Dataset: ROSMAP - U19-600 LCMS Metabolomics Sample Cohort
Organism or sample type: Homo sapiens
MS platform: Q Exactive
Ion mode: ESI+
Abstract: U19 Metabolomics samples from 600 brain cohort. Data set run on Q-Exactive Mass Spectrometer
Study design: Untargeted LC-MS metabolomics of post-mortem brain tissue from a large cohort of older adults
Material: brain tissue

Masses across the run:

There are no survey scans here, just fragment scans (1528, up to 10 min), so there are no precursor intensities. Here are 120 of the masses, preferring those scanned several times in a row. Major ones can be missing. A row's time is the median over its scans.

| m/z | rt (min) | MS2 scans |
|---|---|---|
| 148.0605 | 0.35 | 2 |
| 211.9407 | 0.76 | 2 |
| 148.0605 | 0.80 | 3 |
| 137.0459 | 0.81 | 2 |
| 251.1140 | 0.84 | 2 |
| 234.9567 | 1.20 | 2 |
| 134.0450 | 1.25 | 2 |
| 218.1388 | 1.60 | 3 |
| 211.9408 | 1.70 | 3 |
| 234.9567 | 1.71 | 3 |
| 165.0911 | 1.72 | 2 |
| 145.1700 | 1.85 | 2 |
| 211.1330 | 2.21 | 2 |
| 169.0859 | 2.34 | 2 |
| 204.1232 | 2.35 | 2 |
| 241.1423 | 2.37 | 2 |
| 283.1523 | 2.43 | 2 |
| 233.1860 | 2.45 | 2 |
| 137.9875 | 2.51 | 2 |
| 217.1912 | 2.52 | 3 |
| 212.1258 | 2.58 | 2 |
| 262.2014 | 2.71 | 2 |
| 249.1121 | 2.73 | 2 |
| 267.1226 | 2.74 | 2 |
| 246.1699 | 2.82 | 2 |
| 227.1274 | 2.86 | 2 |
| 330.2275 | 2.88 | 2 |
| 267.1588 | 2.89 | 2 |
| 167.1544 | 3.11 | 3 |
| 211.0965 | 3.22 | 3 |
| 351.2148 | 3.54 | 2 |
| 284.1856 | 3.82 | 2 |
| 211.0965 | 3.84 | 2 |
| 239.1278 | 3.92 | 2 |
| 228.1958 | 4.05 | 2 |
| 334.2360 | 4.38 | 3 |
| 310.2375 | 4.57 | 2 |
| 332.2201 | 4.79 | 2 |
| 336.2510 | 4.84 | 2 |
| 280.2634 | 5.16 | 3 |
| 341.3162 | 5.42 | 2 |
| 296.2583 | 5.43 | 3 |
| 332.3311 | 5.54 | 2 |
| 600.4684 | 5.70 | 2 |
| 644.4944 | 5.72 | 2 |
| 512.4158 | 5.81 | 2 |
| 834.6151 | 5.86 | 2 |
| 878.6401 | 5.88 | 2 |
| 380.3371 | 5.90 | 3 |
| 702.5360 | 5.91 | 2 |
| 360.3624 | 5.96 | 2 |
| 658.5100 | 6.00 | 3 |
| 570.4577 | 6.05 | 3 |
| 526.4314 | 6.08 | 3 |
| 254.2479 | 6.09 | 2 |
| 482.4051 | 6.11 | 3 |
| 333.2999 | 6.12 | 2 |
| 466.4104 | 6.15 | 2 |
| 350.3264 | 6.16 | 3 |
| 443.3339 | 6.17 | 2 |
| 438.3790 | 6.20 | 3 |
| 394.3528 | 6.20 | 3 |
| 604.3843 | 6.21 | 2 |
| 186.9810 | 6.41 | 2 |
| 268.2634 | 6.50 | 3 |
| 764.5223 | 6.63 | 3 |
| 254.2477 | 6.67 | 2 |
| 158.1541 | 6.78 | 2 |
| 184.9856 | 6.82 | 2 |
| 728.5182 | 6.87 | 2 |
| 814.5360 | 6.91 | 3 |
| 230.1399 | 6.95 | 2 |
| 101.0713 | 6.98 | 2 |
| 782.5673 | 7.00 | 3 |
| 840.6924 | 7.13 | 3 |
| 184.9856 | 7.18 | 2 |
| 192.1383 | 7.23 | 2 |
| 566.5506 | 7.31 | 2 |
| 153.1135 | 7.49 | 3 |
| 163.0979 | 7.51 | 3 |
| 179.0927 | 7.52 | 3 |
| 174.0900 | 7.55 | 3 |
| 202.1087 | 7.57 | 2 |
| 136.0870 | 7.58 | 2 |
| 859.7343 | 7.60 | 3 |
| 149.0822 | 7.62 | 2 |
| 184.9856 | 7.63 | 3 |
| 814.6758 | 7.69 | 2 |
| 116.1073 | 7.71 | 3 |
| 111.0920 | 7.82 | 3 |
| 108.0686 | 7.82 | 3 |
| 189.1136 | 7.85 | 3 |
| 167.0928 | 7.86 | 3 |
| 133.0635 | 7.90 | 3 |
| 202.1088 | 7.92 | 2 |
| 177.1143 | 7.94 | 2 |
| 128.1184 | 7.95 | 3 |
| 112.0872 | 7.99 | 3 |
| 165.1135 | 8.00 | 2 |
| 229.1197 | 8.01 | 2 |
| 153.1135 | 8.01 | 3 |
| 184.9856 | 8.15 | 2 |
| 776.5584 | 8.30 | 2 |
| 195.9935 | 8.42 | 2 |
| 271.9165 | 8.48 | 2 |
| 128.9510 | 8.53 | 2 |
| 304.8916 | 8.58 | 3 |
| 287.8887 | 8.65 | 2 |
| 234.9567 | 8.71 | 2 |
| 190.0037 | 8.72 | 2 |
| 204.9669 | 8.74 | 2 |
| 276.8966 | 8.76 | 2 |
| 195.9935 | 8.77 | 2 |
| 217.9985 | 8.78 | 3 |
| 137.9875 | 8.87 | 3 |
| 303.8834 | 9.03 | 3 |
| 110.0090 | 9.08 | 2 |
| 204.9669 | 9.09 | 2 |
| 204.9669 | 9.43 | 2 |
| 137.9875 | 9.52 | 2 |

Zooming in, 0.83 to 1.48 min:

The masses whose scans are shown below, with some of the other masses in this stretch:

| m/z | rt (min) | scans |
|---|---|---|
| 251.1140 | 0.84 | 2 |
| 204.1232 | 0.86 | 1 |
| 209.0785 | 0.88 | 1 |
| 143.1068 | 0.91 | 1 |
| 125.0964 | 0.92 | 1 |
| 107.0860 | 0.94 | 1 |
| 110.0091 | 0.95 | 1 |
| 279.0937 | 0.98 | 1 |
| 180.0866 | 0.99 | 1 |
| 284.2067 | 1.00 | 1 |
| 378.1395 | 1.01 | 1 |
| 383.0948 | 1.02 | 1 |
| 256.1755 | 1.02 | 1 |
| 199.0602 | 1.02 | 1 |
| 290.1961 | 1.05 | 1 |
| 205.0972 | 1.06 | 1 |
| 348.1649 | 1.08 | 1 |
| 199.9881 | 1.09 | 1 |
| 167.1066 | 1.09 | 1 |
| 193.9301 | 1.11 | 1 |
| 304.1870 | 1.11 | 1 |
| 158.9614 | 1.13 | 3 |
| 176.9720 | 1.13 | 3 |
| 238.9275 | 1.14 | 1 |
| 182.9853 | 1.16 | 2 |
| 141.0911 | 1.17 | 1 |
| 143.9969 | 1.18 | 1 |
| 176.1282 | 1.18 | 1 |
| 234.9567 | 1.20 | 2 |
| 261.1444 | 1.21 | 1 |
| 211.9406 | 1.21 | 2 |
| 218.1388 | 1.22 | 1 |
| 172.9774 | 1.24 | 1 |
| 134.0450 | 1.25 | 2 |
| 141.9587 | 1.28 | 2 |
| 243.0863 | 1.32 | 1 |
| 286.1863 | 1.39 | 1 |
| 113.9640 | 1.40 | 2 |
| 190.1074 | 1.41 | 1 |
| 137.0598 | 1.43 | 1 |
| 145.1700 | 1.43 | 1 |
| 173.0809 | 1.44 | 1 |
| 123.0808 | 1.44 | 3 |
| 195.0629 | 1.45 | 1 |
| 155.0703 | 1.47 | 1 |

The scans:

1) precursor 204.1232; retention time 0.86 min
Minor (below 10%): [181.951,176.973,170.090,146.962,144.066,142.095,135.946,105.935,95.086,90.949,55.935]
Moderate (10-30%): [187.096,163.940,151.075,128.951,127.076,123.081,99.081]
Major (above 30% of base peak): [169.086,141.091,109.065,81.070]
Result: C9H18NO4+; most likely C9H14O4 as [M+NH4]+. No structure assigned. Estimated probability 0.96.
Peak assignments: m/z 81.070 C6H9+; m/z 95.086 C7H11+; m/z 99.081 C6H11O+; m/z 109.065 C7H9O+; m/z 123.081 C8H11O+; m/z 127.076 C7H11O2+ loss of C2H7NO2; m/z 141.091 C8H13O2+ loss of CH5NO2; m/z 151.075 C9H11O2+ loss of 2 H2O + NH3; m/z 169.086 C9H13O3+ loss of H2O + NH3; m/z 187.096 C9H15O4+ loss of NH3
Structure candidates for C9H14O4 [M+NH4]+, most likely first: 1,1-Cyclopentanediacetic acid, O=C(O)CC1(CC(=O)O)CCCC1 0.40; 3-(2,2-dimethyl-5-oxooxolan-3-yl)propanoic acid, CC1(C)OC(=O)CC1CCC(=O)O 0.04; other 0.56

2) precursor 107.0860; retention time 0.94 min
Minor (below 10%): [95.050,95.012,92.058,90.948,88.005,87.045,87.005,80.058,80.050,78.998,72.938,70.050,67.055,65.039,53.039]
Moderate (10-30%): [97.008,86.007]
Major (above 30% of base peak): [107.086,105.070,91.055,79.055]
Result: Composition C8H11+; not identified further. Estimated probability 1.00.
Peak assignments: m/z 65.039 C5H5+ loss of C3H6; m/z 67.055 C5H7+ loss of C3H4; m/z 79.055 C6H7+ loss of C2H4; m/z 91.055 C7H7+ loss of CH4; m/z 107.086 C8H11+ (precursor)
Structure candidates for C8H12O [M+H-H2O]+, most likely first: 2,5-dimethylcyclohexa-2,4-dien-1-ol, CC1=CC=C(C)C(O)C1 0.07; 1,5-dimethylcyclohexa-2,4-dien-1-ol, CC1=CC=CC(C)(O)C1 0.06; 1,4-dimethylcyclohexa-2,4-dien-1-ol, CC1=CCC(C)(O)C=C1 0.05; other 0.82

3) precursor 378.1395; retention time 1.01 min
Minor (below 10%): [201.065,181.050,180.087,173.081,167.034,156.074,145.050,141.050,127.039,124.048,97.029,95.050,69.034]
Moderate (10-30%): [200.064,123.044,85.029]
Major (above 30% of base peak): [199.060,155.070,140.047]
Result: [M+NH4]+ of C15H20O10: Glucosyringic acid, COc1cc(C(=O)O)cc(OC)c1OC1OC(CO)C(O)C(O)C1O, or an isomer much like it. Estimated probability 0.94.
Peak assignments: m/z 85.029 C4H5O2+; m/z 95.050 C6H7O+; m/z 123.044 C7H7O2+; m/z 140.047 C7H8O3+•; m/z 155.070 C8H11O3+; m/z 180.087 C6H14NO5+; m/z 181.050 C9H9O4+; m/z 199.060 C9H11O5+
Structure candidates for C15H20O10 [M+NH4]+, most likely first: Glucosyringic acid, COc1cc(C(=O)O)cc(OC)c1OC1OC(CO)C(O)C(O)C1O 0.40; Benzoic acid + 1O, 2MeO, O-Hex, COc1cc(C(=O)OC2OC(CO)C(O)C(O)C2O)cc(OC)c1O 0.12; other 0.48

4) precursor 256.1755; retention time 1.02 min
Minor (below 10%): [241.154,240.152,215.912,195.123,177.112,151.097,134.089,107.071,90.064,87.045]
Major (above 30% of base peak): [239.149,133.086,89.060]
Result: C10H22O6, seen as [M+NH4]+; assigned to pentaethylene glycol, OCCOCCOCCOCCOCCO. Estimated probability 0.91. Likely class: Organooxygen compounds.
Peak assignments: m/z 89.060 C4H9O2+ (piece *CCOCCO); m/z 133.086 C6H13O3+ (piece *CCOCCOCCO); m/z 151.097 C6H15O4+ (piece *OCCOCCOCCO); m/z 177.112 C8H17O4+ (piece *CCOCCOCCOCCO); m/z 239.149 C10H23O6+ loss of NH3
Structure candidates for C10H22O6 [M+NH4]+, most likely first: pentaethylene glycol, OCCOCCOCCOCCOCCO 0.91; other 0.09

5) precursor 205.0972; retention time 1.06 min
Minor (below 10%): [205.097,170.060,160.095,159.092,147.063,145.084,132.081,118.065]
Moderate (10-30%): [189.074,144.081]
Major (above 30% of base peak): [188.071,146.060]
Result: C11H12N2O2, seen as [M+H]+. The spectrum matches Tryptophan, NC(Cc1c[nH]c2ccccc12)C(=O)O (MSI level 2). Ambiguous: O=C(O)CNCc1c[nH]c2ccccc12 fits too.
Peak assignments: m/z 118.065 C8H8N+ loss of C3H5NO2; m/z 132.081 C9H10N+ loss of C2H3NO2; m/z 144.081 C10H10N+ loss of CH3NO2; m/z 146.060 C9H8NO+ loss of C2H5NO; m/z 159.092 C10H11N2+ loss of CH2O2; m/z 170.060 C11H8NO+ loss of H2O + NH3; m/z 188.071 C11H10NO2+ loss of NH3; m/z 205.097 C11H13N2O2+ (precursor)

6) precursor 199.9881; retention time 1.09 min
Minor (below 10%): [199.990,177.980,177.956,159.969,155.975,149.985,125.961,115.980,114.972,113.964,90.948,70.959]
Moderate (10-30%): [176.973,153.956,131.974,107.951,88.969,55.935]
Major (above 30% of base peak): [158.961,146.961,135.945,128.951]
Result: Likely inorganic or metal-containing ion. Estimated probability 0.80.

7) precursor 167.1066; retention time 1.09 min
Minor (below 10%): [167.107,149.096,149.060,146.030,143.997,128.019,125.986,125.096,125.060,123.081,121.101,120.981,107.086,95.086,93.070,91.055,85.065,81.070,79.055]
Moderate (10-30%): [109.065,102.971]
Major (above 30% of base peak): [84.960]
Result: C10H15O2+; most likely C10H14O2 as [M+H]+. No structure assigned. Much of the strong signal is not assigned to this ion.

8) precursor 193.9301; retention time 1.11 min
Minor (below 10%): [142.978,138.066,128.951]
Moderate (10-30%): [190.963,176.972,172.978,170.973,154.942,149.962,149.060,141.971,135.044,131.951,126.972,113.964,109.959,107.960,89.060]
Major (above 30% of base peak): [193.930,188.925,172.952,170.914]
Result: Likely inorganic or metal-containing ion. Estimated probability 0.80.

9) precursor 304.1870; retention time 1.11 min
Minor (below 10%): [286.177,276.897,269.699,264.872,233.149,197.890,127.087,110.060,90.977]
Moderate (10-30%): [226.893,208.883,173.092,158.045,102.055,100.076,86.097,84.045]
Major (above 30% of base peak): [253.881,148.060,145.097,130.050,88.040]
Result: C13H26N3O5+; most likely C13H25N3O5 as [M+H]+. No structure assigned. This scan alone may not settle the call. Estimated probability 0.93.
Peak assignments: m/z 84.045 C4H6NO+; m/z 86.097 C5H12N+; m/z 88.040 C3H6NO2+; m/z 100.076 C5H10NO+; m/z 102.055 C4H8NO2+; m/z 110.060 C6H8NO+; m/z 127.087 C6H11N2O+; m/z 130.050 C5H8NO3+; m/z 145.097 C6H13N2O2+; m/z 148.060 C5H10NO4+; m/z 158.045 C6H8NO4+; m/z 173.092 C7H13N2O3+; m/z 286.177 C13H24N3O4+ loss of H2O
Structure candidates for C13H25N3O5 [M+H]+, most likely first: Ala-Thr-Leu, CC(C)CC(NC(=O)C(NC(=O)C(C)N)C(C)O)C(=O)O 0.24; Ala-Thr-Ile, CCC(C)C(NC(=O)C(NC(=O)C(C)N)C(C)O)C(=O)O 0.06; other 0.70

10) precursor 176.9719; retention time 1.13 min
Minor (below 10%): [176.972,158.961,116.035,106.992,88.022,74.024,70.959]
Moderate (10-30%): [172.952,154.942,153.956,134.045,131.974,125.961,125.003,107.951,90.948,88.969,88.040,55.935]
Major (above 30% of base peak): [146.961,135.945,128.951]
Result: Likely inorganic or metal-containing ion. Estimated probability 0.80.

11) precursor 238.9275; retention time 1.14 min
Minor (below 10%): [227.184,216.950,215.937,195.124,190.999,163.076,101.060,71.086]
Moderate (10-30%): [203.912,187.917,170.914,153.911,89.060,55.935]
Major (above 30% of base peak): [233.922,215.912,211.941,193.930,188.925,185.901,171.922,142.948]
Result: Likely inorganic or metal-containing ion. Estimated probability 0.80.

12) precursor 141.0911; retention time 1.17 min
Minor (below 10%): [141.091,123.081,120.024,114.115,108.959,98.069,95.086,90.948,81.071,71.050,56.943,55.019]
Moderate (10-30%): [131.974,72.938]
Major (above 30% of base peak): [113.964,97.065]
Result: Composition C8H13O2+; not identified further. Estimated probability 1.00.
Peak assignments: m/z 55.019 C3H3O+ loss of C5H10O; m/z 97.065 C6H9O+ loss of C2H4O; m/z 141.091 C8H13O2+ (precursor)
Structure candidates for C8H12O2 [M+H]+, most likely first: ethenyl hex-2-enoate, C=COC(=O)C=CCCC 0.23; 6-ethenoxyhex-1-en-3-one, C=COCCCC(=O)C=C 0.07; CCCC=CC(=O)CC=O (in silico) 0.05; 5-oxooct-6-enal, CC=CC(=O)CCCC=O 0.04; ethenyl 4-methylpent-2-enoate, C=COC(=O)C=CC(C)C 0.04; other 0.57

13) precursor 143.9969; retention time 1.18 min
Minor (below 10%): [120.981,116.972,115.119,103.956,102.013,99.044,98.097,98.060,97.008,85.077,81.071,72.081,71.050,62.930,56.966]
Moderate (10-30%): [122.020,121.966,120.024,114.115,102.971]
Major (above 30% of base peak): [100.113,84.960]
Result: Likely inorganic or metal-containing ion. This scan alone may not settle the call. Estimated probability 0.78.

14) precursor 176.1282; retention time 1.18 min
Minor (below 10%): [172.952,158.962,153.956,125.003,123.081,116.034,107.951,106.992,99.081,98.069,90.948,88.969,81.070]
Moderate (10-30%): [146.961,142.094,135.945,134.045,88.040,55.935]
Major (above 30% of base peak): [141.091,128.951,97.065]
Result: C8H18NO3+; most likely C8H14O3 as [M+NH4]+. No structure assigned. Estimated probability 0.94.
Peak assignments: m/z 81.070 C6H9+; m/z 97.065 C6H9O+; m/z 99.081 C6H11O+ loss of C2H7NO2; m/z 123.081 C8H11O+ loss of 2 H2O + NH3; m/z 141.091 C8H13O2+ loss of H2O + NH3
Structure candidates for C8H14O3 [M+NH4]+, most likely first: 5-ethyl-5-[(1R)-1-hydroxyethyl]oxolan-2-one, CCC1(C(C)O)CCC(=O)O1 0.05; 4-ethyl-5-oxohexanoic acid, CCC(CCC(=O)O)C(C)=O 0.05; 6-(1-hydroxyethyl)-5-methyloxan-2-one, CC(O)C1OC(=O)CCC1C 0.04; other 0.86

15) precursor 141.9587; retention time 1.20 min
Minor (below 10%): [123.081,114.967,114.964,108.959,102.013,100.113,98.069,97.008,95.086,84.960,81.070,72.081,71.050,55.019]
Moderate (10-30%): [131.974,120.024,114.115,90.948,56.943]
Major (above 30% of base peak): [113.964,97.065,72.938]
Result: Likely iron adduct ion: FeC3H4NO2+. Estimated probability 0.97.

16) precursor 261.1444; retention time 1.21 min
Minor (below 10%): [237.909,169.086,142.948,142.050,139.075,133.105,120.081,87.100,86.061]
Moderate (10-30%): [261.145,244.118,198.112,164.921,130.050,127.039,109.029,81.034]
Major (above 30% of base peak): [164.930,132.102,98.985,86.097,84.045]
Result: [M+H]+ of C11H20N2O5; a weak lead is gamma-Glutamylleucine, CC(C)CC(NC(=O)CCC(N)C(=O)O)C(=O)O or something close to it. Estimated probability 0.58.
Peak assignments: m/z 81.034 C5H5O+; m/z 84.045 C4H6NO+; m/z 86.061 C4H8NO+; m/z 86.097 C5H12N+; m/z 109.029 C6H5O2+; m/z 120.081 C8H10N+; m/z 127.039 C6H7O3+; m/z 130.050 C5H8NO3+; m/z 132.102 C6H14NO2+; m/z 139.075 C8H11O2+; m/z 142.050 C6H8NO3+; m/z 169.086 C9H13O3+ loss of C2H8N2O2; m/z 198.112 C10H16NO3+ loss of CH5NO2; m/z 244.118 C11H18NO5+ loss of NH3; m/z 261.145 C11H21N2O5+ (precursor)

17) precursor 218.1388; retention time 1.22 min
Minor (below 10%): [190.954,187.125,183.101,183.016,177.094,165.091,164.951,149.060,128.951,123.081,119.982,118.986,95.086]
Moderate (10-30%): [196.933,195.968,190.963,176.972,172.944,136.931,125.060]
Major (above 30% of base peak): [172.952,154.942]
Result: C10H20NO4+; most likely C10H16O4 as [M+NH4]+. No structure assigned. Much of the strong signal is not assigned to this ion.

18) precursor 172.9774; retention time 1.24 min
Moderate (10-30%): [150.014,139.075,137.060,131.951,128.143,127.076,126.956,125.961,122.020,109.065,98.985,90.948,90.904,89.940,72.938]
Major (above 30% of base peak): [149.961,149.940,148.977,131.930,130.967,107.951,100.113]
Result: Likely inorganic or metal-containing ion. Estimated probability 0.80.

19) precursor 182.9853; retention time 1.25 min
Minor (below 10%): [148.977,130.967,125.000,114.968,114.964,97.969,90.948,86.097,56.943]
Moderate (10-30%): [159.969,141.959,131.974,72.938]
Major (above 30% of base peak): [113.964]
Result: Likely inorganic or metal-containing ion. Estimated probability 0.80.

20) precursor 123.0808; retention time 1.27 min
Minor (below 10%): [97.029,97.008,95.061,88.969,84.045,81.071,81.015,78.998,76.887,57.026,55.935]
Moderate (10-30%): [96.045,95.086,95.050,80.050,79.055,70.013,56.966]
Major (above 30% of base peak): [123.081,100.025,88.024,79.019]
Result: C8H11O+; most likely C8H10O as [M+H]+. No structure assigned. Estimated probability 0.94.
Peak assignments: m/z 79.019 C5H3O+ loss of C3H8; m/z 79.055 C6H7+ loss of C2H4O; m/z 81.071 C6H9+ loss of C2H2O; m/z 95.050 C6H7O+ loss of C2H4; m/z 95.086 C7H11+ loss of CO; m/z 123.081 C8H11O+ (precursor)

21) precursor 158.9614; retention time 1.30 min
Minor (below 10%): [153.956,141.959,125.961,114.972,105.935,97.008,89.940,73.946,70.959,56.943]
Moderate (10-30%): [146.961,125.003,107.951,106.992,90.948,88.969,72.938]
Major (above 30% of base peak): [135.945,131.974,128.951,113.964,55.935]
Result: Likely salt cluster ion. Estimated probability 0.80.

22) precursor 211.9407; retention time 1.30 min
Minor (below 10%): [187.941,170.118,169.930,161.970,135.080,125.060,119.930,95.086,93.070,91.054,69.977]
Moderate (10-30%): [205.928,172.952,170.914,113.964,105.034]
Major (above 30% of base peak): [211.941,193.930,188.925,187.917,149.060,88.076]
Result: Likely inorganic or metal-containing ion. Estimated probability 0.80.

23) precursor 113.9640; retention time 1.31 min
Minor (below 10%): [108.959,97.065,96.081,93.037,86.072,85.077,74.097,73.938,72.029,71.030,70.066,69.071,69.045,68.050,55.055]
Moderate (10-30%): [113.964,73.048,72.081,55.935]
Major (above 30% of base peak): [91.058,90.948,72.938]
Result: Likely iron adduct ion: FeC2H4NO+. Estimated probability 0.97.

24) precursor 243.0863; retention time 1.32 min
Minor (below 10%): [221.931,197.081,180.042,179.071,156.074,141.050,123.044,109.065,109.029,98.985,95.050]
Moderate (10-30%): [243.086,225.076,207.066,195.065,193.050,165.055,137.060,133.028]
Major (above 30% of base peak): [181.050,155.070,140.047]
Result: C11H15O6+; most likely C11H14O6 as [M+H]+. No structure assigned. Estimated probability 0.97.
Peak assignments: m/z 95.050 C6H7O+; m/z 109.029 C6H5O2+; m/z 109.065 C7H9O+; m/z 123.044 C7H7O2+; m/z 133.028 C8H5O2+; m/z 137.060 C8H9O2+; m/z 140.047 C7H8O3+•; m/z 155.070 C8H11O3+ loss of C3H4O3; m/z 165.055 C9H9O3+ loss of C2H6O3; m/z 179.071 C10H11O3+ loss of CH2O2 + H2O; m/z 181.050 C9H9O4+ loss of C2H6O2; m/z 193.050 C10H9O4+; m/z 195.065 C10H11O4+ loss of CH4O2; m/z 197.081 C10H13O4+ loss of CH2O2; m/z 207.066 C11H11O4+ loss of 2 H2O; m/z 225.076 C11H13O5+ loss of H2O; m/z 243.086 C11H15O6+ (precursor)
Structure candidates for C11H14O6 [M+H]+, most likely first: 2,3-dihydroxy-1-(4-hydroxy-3,5-dimethoxyphenyl)propan-1-one, COc1cc(C(=O)C(O)CO)cc(OC)c1O 0.48; methyl 2-hydroxy-2-(4-hydroxy-3,5-dimethoxyphenyl)acetate, COC(=O)C(O)c1cc(OC)c(O)c(OC)c1 0.04; other 0.48

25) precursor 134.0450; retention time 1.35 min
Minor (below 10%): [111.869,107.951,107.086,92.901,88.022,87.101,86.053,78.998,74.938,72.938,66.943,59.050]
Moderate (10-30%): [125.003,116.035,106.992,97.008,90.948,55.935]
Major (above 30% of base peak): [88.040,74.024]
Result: C4H7NO4, seen as [M+H]+; assigned to Aspartic acid, NC(CC(=O)O)C(=O)O. Estimated probability 0.95.
Peak assignments: m/z 59.050 C3H7O+ loss of CHNO3; m/z 74.024 C2H4NO2+ loss of C2H4O2; m/z 88.040 C3H6NO2+ loss of CH2O2; m/z 116.035 C4H6NO3+ loss of H2O
Structure candidates for C4H7NO4 [M+H]+, most likely first: Aspartic acid, NC(CC(=O)O)C(=O)O 0.95; other 0.05

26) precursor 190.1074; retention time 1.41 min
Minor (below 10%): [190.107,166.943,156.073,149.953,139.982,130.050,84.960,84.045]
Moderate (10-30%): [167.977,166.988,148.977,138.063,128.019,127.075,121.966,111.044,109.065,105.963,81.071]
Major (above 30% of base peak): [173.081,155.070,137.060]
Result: C8H16NO4+; most likely C8H12O4 as [M+NH4]+. No structure assigned. Estimated probability 0.93.
Peak assignments: m/z 81.071 C6H9+; m/z 109.065 C7H9O+; m/z 111.044 C6H7O2+; m/z 127.075 C7H11O2+ loss of CH5NO2; m/z 137.060 C8H9O2+ loss of 2 H2O + NH3; m/z 155.070 C8H11O3+ loss of H2O + NH3; m/z 173.081 C8H13O4+ loss of NH3; m/z 190.107 C8H16NO4+ (precursor)

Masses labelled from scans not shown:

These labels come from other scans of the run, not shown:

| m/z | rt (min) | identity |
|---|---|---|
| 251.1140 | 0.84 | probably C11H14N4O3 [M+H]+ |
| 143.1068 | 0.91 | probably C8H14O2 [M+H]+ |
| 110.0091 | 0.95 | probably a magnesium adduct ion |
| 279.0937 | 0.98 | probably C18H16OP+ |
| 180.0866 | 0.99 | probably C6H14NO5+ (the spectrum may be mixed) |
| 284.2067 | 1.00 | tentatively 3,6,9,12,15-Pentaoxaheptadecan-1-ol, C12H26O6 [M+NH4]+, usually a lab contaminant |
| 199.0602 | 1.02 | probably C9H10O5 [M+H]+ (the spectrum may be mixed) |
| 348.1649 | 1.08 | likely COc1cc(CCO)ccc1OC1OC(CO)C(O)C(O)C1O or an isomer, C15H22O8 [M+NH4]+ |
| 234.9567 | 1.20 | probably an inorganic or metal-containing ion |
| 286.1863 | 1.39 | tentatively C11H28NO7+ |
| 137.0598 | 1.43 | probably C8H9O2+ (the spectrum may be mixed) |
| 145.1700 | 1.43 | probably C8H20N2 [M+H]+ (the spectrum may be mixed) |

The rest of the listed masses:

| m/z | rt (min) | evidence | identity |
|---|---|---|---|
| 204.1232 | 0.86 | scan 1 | probably C9H14O4 [M+NH4]+ |
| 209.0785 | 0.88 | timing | probably [M+Na]+ of the molecule that gives 204.1232 (C9H14O4) |
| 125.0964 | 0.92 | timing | probably [M+H-H2O]+ of the molecule that gives 143.1068 (C8H14O2) |
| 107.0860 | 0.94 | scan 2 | C8H11+ |
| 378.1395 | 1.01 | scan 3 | Glucosyringic acid or an isomer, C15H20O10 [M+NH4]+ |
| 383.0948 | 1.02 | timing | probably [M+Na]+ of the molecule that gives 378.1395 (Glucosyringic acid or an isomer) |
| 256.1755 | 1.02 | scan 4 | pentaethylene glycol, C10H22O6 [M+NH4]+, usually a lab contaminant |
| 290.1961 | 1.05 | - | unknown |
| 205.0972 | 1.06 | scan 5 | putatively Tryptophan or an isomer, C11H12N2O2 [M+H]+ |
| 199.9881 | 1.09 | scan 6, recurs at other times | probably an inorganic or metal-containing ion (perhaps background, or a peak's tail) |
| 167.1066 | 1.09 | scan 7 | probably C10H14O2 [M+H]+ (the spectrum may be mixed) |
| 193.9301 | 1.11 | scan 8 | probably an inorganic or metal-containing ion |
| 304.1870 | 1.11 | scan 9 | probably C13H25N3O5 [M+H]+ |
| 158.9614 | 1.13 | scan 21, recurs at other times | probably a salt cluster ion (perhaps background, or a peak's tail) |
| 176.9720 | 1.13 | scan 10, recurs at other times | probably an inorganic or metal-containing ion (perhaps background, or a peak's tail) |
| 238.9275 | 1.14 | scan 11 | probably an inorganic or metal-containing ion |
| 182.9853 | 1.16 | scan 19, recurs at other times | probably an inorganic or metal-containing ion (perhaps background, or a peak's tail) |
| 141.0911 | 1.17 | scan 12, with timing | probably [M+H-H2O]+ of the molecule that gives 176.1282 (C8H14O3) |
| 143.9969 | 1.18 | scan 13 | probably an inorganic or metal-containing ion |
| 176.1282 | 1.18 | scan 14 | probably C8H14O3 [M+NH4]+ |
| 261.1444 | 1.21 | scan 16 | tentatively gamma-Glutamylleucine or an isomer, C11H20N2O5 [M+H]+ |
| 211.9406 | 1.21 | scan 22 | probably an inorganic or metal-containing ion |
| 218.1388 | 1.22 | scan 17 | probably C10H16O4 [M+NH4]+ (the spectrum may be mixed) |
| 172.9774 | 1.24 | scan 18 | probably an inorganic or metal-containing ion |
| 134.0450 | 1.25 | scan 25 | Aspartic acid, C4H7NO4 [M+H]+ |
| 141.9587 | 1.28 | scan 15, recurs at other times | probably an iron adduct ion (perhaps background, or a peak's tail) |
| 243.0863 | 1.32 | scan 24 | probably C11H14O6 [M+H]+ |
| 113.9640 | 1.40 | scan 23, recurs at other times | probably an iron adduct ion (perhaps background, or a peak's tail) |
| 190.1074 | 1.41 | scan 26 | probably C8H12O4 [M+NH4]+ |
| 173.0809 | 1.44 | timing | probably [M+H]+ of the molecule that gives 190.1074 (C8H12O4) |
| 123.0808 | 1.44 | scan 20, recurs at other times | probably C8H10O [M+H]+ (perhaps background, or a peak's tail) |
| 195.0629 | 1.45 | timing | probably [M+Na]+ of the molecule that gives 190.1074 (C8H12O4) |
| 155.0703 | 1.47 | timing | probably [M+H-H2O]+ of the molecule that gives 190.1074 (C8H12O4) |

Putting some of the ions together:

- At 0.86 min, 2 masses probably come from one molecule, C9H14O4: 204.1232 [M+NH4]+ and 209.0785 [M+Na]+.
- At 0.91 min, 2 masses probably come from one molecule, C8H14O2: 143.1068 [M+H]+ and 125.0964 [M+H-H2O]+.
- At 1.01 min, 2 masses probably come from one molecule, Glucosyringic acid or an isomer (C15H20O10): 378.1395 [M+NH4]+ and 383.0948 [M+Na]+.
- At 1.18 min, 2 masses probably come from one molecule, C8H14O3: 176.1282 [M+NH4]+ and 141.0911 [M+H-H2O]+.
- At 1.41 min, 4 masses probably come from one molecule, C8H12O4: 190.1074 [M+NH4]+, 173.0809 [M+H]+, 195.0629 [M+Na]+ and 155.0703 [M+H-H2O]+.